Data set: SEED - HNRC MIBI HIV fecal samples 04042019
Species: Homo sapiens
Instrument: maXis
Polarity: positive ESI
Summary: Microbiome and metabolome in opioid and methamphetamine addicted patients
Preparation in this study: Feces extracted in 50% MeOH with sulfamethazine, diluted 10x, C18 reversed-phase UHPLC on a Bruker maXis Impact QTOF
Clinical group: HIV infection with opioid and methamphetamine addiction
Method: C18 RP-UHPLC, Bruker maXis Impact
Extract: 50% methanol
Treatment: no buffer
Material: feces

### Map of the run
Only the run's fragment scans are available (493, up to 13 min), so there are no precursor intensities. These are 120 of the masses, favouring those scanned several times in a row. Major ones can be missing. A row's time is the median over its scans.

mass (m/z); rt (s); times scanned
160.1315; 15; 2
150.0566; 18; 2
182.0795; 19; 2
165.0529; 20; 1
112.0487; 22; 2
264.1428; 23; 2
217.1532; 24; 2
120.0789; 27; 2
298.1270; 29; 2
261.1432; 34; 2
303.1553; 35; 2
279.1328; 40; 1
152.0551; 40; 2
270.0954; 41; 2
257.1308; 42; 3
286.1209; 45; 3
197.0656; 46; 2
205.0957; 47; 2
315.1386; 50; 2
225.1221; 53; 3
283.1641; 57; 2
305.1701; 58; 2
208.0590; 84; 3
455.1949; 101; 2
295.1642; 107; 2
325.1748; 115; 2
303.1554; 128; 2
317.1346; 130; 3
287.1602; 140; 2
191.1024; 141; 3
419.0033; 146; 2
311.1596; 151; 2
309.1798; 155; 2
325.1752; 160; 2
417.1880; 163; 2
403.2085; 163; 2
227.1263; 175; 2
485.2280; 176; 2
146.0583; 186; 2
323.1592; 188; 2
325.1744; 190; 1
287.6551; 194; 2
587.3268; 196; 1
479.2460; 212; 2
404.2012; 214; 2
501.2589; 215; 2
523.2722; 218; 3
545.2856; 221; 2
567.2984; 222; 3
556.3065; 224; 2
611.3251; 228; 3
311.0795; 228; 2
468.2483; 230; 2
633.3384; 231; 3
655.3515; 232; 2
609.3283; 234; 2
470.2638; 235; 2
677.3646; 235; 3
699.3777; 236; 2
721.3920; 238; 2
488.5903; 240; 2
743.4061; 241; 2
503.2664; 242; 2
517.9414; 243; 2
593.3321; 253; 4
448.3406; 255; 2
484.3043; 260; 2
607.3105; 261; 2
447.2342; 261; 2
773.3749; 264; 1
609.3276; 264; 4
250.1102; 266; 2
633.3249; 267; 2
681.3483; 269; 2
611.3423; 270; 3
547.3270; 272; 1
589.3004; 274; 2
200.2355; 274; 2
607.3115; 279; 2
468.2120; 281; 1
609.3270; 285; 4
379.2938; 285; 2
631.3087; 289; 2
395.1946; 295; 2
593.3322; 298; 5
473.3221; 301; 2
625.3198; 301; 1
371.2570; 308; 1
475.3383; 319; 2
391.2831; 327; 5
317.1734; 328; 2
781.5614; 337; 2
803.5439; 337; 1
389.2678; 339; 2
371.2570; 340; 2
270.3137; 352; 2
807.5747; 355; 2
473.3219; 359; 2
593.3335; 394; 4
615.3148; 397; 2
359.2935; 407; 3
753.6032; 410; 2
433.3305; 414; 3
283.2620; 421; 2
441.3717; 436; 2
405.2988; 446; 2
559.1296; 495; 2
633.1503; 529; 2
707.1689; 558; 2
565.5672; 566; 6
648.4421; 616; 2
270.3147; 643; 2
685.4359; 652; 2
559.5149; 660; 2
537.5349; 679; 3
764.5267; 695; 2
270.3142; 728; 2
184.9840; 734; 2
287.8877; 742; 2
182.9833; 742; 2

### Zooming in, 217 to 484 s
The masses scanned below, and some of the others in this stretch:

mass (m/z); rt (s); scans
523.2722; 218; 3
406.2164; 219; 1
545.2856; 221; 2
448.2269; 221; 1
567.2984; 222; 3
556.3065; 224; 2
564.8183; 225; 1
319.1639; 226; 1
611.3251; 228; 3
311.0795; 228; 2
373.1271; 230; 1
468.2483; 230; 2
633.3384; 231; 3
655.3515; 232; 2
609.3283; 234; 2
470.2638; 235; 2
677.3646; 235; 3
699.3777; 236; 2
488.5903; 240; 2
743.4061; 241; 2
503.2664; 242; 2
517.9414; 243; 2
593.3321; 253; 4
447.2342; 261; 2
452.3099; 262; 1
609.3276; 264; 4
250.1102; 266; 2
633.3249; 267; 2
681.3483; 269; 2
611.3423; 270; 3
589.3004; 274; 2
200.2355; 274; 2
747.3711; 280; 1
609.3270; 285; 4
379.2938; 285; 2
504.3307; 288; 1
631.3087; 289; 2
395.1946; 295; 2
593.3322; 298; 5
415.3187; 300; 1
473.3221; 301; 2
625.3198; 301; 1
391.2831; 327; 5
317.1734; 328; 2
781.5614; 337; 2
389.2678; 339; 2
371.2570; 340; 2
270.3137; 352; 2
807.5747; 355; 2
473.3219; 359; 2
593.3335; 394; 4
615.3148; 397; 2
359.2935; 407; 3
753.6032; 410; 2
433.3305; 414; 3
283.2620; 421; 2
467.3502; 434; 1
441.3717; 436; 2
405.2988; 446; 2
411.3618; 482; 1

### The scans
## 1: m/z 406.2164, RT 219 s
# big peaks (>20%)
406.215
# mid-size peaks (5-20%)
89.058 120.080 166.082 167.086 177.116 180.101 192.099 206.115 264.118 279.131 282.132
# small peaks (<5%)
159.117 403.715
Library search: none. No formula scored well. Small ions: 120.080 C8H10N+, 89.058 C4H9O2+. Often a marker: 120.080 (phenylalanine immonium), 89.058 (polyethylene glycol unit); isomers are possible.

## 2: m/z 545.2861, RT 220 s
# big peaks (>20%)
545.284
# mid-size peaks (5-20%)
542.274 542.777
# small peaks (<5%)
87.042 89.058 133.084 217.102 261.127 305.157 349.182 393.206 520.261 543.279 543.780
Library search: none. No formula scored well. Small ions: 89.058 C4H9O2+, 87.042 C4H7O2+. Often a marker: 89.058 (polyethylene glycol unit); isomers are possible.

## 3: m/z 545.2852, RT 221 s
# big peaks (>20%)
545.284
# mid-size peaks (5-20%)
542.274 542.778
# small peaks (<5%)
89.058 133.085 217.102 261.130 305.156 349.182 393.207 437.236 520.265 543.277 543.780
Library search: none. No formula scored well. Small ions: 89.058 C4H9O2+. Often a marker: 89.058 (polyethylene glycol unit); isomers are possible.

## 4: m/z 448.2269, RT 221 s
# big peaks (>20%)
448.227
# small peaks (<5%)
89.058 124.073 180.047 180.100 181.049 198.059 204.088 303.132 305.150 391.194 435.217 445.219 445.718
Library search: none. No formula scored well. Small ions: 89.058 C4H9O2+. Often a marker: 89.058 (polyethylene glycol unit); isomers are possible.

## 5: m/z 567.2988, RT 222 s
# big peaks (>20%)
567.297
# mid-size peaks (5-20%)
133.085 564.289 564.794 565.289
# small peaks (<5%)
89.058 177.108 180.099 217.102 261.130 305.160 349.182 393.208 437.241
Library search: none. No formula scored well. Small ions: 89.058 C4H9O2+. Often a marker: 89.058 (polyethylene glycol unit); isomers are possible.

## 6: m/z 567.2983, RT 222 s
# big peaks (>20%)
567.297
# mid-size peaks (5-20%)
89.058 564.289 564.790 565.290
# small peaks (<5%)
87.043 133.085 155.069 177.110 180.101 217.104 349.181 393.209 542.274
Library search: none. No formula scored well. Small ions: 89.058 C4H9O2+, 87.043 C4H7O2+. Often a marker: 89.058 (polyethylene glycol unit); isomers are possible.

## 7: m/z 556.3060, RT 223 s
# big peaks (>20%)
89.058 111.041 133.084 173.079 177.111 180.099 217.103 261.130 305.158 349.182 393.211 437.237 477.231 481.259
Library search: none. Candidate ion formulas, none certain: C28H46NO10+, score 0.10. Small ions: 89.058 C4H9O2+. Often a marker: 89.058 (polyethylene glycol unit); isomers are possible.

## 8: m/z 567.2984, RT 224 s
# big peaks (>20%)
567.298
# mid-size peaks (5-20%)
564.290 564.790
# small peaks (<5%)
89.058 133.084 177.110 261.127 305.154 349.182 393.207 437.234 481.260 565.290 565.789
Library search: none. No formula scored well. Small ions: 89.058 C4H9O2+. Often a marker: 89.058 (polyethylene glycol unit); isomers are possible.

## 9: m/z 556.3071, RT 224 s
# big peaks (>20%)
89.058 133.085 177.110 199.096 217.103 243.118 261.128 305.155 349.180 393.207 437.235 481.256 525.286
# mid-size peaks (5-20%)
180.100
Ion formula probably C28H47NO8P+. The call may need more than this one scan.

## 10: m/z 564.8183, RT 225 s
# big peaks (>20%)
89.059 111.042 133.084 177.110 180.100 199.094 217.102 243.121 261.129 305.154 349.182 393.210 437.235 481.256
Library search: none. No formula scored well. Small ions: 89.059 C4H9O2+. Often a marker: 89.059 (polyethylene glycol unit); isomers are possible.

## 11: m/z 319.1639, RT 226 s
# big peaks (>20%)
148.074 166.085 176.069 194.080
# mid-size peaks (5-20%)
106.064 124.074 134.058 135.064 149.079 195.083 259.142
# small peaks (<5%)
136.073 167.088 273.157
C17H23N2O4+; most likely C17H22N2O4 as [M+H]+. No structure assigned.
Peak formulas, by exact mass:
- 106.064 = C7H8N+
- 124.074 = C7H10NO+ loss of C10H13NO3
- 134.058 = C8H8NO+ loss of C9H15NO3
- 136.073 = C8H10NO+ loss of C9H13NO3
- 148.074 = C9H10NO+ loss of C8H13NO3
- 166.085 = C9H12NO2+ loss of C8H11NO2
- 176.069 = C10H10NO2+ loss of C7H13NO2
- 194.080 = C10H12NO3+ loss of C7H11NO
- 259.142 = C15H19N2O2+ loss of C2H4O2

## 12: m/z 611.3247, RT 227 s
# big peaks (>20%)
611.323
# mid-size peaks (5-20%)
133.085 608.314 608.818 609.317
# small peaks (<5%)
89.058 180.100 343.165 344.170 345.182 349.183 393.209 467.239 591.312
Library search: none. No formula scored well. Mass differences fit HF to 591.312. Small ions: 89.058 C4H9O2+. Often a marker: 89.058 (polyethylene glycol unit); isomers are possible.

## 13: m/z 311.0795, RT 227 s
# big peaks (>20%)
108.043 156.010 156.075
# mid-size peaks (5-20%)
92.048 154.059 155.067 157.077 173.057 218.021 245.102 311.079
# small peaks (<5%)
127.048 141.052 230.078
Likely Sulfadimethoxine, COc1cc(NS(=O)(=O)c2ccc(N)cc2)nc(OC)n1 (C12H14N4O4S, [M+H]+).
Peak formulas, by exact mass:
- 92.048 = C6H6N+ (*c1ccc(N)cc1)
- 108.043 = C6H6NO+
- 127.048 = C5H7N2O2+ loss of C7H8N2O2S
- 154.059 = C6H8N3O2+ (*Nc1cc(OC)nc(OC)n1)
- 156.010 = C6H6NO2S+ (*S(=O)(=O)c1ccc(N)cc1)
- 156.075 = C6H10N3O2+ (*Nc1cc(OC)nc(OC)n1)
- 218.021 = C6H8N3O4S+ (*S(=O)(=O)Nc1cc(OC)nc(OC)n1)
- 245.102 = C12H13N4O2+ loss of H2O2S
- 311.079 = precursor
Structure candidates for C12H14N4O4S [M+H]+, most likely first:
- Sulfadimethoxine, COc1cc(NS(=O)(=O)c2ccc(N)cc2)nc(OC)n1: 0.79
- sulphamoprine, COc1cc(OC)nc(NS(=O)(=O)c2ccc(N)cc2)n1: 0.09
- Sulfadoxine, COc1ncnc(NS(=O)(=O)c2ccc(N)cc2)c1OC: 0.05
- other: 0.07

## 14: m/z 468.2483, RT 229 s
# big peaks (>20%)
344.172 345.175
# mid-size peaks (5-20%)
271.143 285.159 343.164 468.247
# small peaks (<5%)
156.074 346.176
Ion formula probably C26H34N3O5+. This scan alone may not settle the call.

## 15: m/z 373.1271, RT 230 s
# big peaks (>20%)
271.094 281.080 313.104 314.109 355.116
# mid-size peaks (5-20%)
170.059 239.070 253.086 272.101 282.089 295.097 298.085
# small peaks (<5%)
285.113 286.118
Ion formula probably C20H21O7+.
Peak formulas, by exact mass:
- 239.070 = C15H11O3+ loss of C5H10O4
- 253.086 = C16H13O3+ loss of C4H8O4
- 271.094 = C16H15O4+ loss of C4H6O3
- 281.080 = C17H13O4+ loss of C3H8O3
- 295.097 = C18H15O4+ loss of C2H6O3
- 313.104 = C18H17O5+ loss of C2H4O2
- 355.116 = C20H19O6+ loss of H2O

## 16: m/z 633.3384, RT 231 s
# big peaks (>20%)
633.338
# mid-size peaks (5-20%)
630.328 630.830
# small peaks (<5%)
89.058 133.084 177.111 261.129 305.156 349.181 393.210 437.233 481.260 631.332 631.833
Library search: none. No formula scored well. Small ions: 89.058 C4H9O2+. Often a marker: 89.058 (polyethylene glycol unit); isomers are possible.

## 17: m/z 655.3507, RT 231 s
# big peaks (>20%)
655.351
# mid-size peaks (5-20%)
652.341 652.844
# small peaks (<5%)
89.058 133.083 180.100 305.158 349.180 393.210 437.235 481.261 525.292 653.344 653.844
Ion formula probably C30H55O15+. This scan alone may not settle the call.

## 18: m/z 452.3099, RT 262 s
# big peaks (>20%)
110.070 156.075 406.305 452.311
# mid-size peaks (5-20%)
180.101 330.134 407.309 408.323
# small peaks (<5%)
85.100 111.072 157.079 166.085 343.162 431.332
C24H42N3O5+; most likely C24H41N3O5 as [M+H]+. No structure assigned. Likely class: Carboxylic acids and derivatives.
Peak formulas, by exact mass:
- 85.100 = C6H13+
- 110.070 = C5H8N3+
- 156.075 = C6H10N3O2+
- 166.085 = C9H12NO2+
- 180.101 = C10H14NO2+
- 406.305 = C23H40N3O3+ loss of CH2O2
- 452.311 = precursor
Structure candidates for C24H41N3O5 [M+H]+, most likely first:
- O=C(O)CCCCCCCCCCCCCCCCC(=O)NC(Cc1cnc[nH]1)C(=O)O (in silico): 0.12
- O=C(CCCCCCCC1OC1CCCCCCCCO)NC(Cc1cnc[nH]1)C(=O)O (in silico): 0.04
- other: 0.84

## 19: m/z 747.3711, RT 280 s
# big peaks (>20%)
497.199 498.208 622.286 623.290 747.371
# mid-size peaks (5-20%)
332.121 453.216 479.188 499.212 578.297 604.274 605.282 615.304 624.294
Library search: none. Candidate ion formulas, none certain: C44H51N4O7+, score 0.12.

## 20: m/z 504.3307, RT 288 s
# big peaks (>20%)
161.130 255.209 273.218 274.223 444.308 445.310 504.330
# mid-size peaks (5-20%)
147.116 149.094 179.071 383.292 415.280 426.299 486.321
C29H46NO6+; most likely C29H45NO6 as [M+H]+. No structure assigned.
Peak formulas, by exact mass:
- 147.116 = C11H15+
- 149.094 = C10H13O+
- 161.130 = C12H17+
- 255.209 = C19H27+
- 273.218 = C19H29O+
- 383.292 = C26H39O2+ loss of C3H7NO4
- 415.280 = C26H39O4+ loss of C3H7NO2
- 426.299 = C27H40NO3+ loss of C2H6O3
- 444.308 = C27H42NO4+ loss of C2H4O2
- 486.321 = C29H44NO5+ loss of H2O
- 504.330 = precursor
Structure candidates for C29H45NO6 [M+H]+, most likely first:
- CC(=O)OC1CC(C(=O)O)CNC12OC1CC3C4CCC5CC(O)CCC5(C)C4CCC3(C)C1C2C (in silico): 0.11
- other: 0.89

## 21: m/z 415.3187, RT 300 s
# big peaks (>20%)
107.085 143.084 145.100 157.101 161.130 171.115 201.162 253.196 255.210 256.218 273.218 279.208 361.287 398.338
Composition C27H43O3+; not identified further.
Peak formulas, by exact mass:
- 107.085 = C8H11+
- 143.084 = C11H11+
- 145.100 = C11H13+
- 157.101 = C12H13+
- 161.130 = C12H17+
- 171.115 = C13H15+
- 201.162 = C15H21+
- 255.210 = C19H27+ loss of C8H16O3
- 273.218 = C19H29O+ loss of C8H14O2
- 361.287 = C27H37+ loss of 3 H2O
Structure candidates for C27H42O3 [M+H]+, most likely first:
- CC1COC23OC4CC5C6CCC7CC(O)CCC7(C)C6CCC5(C)C4C2(C)C3C1: 0.07
- C=C1CCC2(OC1)OC1CC3C4CCC5CC(O)CCC5(C)C4CCC3(C)C1C2C: 0.05
- C=C1C(=CC=C2CCCC3(C)C2CCC3C(C)CC=CC(C)(C)O)CC(O)CC1O: 0.03
- other: 0.85

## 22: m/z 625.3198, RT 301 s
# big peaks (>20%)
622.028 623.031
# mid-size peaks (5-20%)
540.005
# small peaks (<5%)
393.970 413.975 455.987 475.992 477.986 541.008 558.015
Ion formula probably C33H45N4O8+. This ion alone may not settle the call. Much of the strong signal is not assigned to this ion.

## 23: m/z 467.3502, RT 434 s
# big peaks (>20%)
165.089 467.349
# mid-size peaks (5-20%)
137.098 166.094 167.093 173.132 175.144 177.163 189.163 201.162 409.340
C29H48NaO3+; most likely C29H48O3 as [M+Na]+. No structure assigned. This ion alone may not settle the call.
Peak formulas, by exact mass:
- 165.089 = C10H13O2+
- 173.132 = C13H17+
- 177.163 = C13H21+
- 189.163 = C14H21+
- 201.162 = C15H21+
- 467.349 = precursor

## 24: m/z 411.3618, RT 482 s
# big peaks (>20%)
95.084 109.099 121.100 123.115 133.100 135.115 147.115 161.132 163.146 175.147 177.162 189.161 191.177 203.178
C29H47O+; most likely C29H46O as [M+H]+. No structure assigned.
Peak formulas, by exact mass:
- 95.084 = C7H11+
- 109.099 = C8H13+
- 121.100 = C9H13+
- 123.115 = C9H15+
- 133.100 = C10H13+
- 135.115 = C10H15+
- 147.115 = C11H15+
- 161.132 = C12H17+
- 163.146 = C12H19+
- 175.147 = C13H19+
- 177.162 = C13H21+
- 189.161 = C14H21+
- 191.177 = C14H23+
- 203.178 = C15H23+
Structure candidates for C29H46O [M+H]+, most likely first:
- CC1(C)CCC2CCC3(C)C(=CCC4C5(C)CCC(=O)C(C)(C)C5CCC43C)C2C1: 0.29
- CC1CCC2(C)CCC3(C)C(=CCC4C5(C)CCC(=O)C(C)C5CCC43C)C2C1C: 0.03
- other: 0.68

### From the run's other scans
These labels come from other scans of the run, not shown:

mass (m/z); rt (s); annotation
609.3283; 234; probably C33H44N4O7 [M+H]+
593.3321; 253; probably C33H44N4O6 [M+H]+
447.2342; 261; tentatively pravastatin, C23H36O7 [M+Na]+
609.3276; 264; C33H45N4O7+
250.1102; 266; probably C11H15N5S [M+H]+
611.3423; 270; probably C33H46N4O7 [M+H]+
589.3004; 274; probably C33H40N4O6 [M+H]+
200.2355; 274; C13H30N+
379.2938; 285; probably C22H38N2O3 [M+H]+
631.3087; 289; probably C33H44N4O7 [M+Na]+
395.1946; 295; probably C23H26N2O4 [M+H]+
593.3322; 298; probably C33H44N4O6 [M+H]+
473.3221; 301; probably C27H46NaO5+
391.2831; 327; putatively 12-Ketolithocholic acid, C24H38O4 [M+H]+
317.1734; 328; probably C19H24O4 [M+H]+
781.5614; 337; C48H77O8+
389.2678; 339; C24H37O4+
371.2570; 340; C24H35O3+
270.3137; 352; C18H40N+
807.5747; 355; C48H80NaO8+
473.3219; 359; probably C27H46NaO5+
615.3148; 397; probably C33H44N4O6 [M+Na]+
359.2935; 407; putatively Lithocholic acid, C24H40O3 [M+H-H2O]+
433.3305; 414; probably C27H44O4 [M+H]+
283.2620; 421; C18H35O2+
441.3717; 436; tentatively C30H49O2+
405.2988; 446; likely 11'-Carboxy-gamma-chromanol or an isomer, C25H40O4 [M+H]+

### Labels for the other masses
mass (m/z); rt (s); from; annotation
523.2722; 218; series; probably an ethoxylated polymer, in a series 44.026 Da apart in neutral mass
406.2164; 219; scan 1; unlabelled
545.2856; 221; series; probably an ethoxylated polymer, in a series 44.026 Da apart in neutral mass
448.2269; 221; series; probably an ethoxylated polymer, in a series 44.026 Da apart in neutral mass
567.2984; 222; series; probably an ethoxylated polymer, in a series 44.026 Da apart in neutral mass
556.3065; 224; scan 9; tentatively C28H47NO8P+
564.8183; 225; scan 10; unlabelled
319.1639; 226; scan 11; probably C17H22N2O4 [M+H]+
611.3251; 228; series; probably an ethoxylated polymer, in a series 44.026 Da apart in neutral mass
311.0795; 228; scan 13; likely Sulfadimethoxine, C12H14N4O4S [M+H]+, often an added standard
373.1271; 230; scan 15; tentatively C20H21O7+
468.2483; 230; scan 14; tentatively C26H34N3O5+
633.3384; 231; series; probably an ethoxylated polymer, in a series 44.026 Da apart in neutral mass
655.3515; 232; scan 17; tentatively C30H55O15+, in a PEG-type series, so probably a contaminant
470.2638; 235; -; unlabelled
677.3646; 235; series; probably an ethoxylated polymer, in a series 44.026 Da apart in neutral mass
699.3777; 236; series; probably an ethoxylated polymer, in a series 44.026 Da apart in neutral mass
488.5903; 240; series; probably an ethoxylated polymer, in a series 44.026 Da apart in neutral mass
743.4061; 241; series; probably an ethoxylated polymer, in a series 44.026 Da apart in neutral mass
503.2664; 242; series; probably an ethoxylated polymer, in a series 44.026 Da apart in neutral mass
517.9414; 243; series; probably an ethoxylated polymer, in a series 44.026 Da apart in neutral mass
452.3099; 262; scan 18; probably C24H41N3O5 [M+H]+
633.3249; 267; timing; probably [M+Na]+ of the molecule that gives 611.3423 (C33H46N4O7)
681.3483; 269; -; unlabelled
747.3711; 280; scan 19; unlabelled
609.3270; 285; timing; probably [M+H]+ of the molecule that gives 631.3087 (C33H44N4O7)
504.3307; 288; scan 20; probably C29H45NO6 [M+H]+
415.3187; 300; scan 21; C27H43O3+
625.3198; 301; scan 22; tentatively C33H45N4O8+ (the spectrum may be mixed)
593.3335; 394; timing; probably [M+H]+ of the molecule that gives 615.3148 (C33H44N4O6)
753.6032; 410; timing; probably [2M+H]+ of the molecule that gives 359.2935 (putatively Lithocholic acid)
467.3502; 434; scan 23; probably C29H48O3 [M+Na]+
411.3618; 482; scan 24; probably C29H46O [M+H]+

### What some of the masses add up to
- At 270 s, 2 masses probably come from one molecule, C33H46N4O7: 611.3423 [M+H]+ and 633.3249 [M+Na]+.
- At 289 s, 2 masses probably come from one molecule, C33H44N4O7: 631.3087 [M+Na]+ and 609.3270 [M+H]+.
- At 397 s, 2 masses probably come from one molecule, C33H44N4O6: 615.3148 [M+Na]+ and 593.3335 [M+H]+.
- At 407 s, 2 masses probably come from one molecule, putatively Lithocholic acid (C24H40O3): 359.2935 [M+H-H2O]+ and 753.6032 [2M+H]+.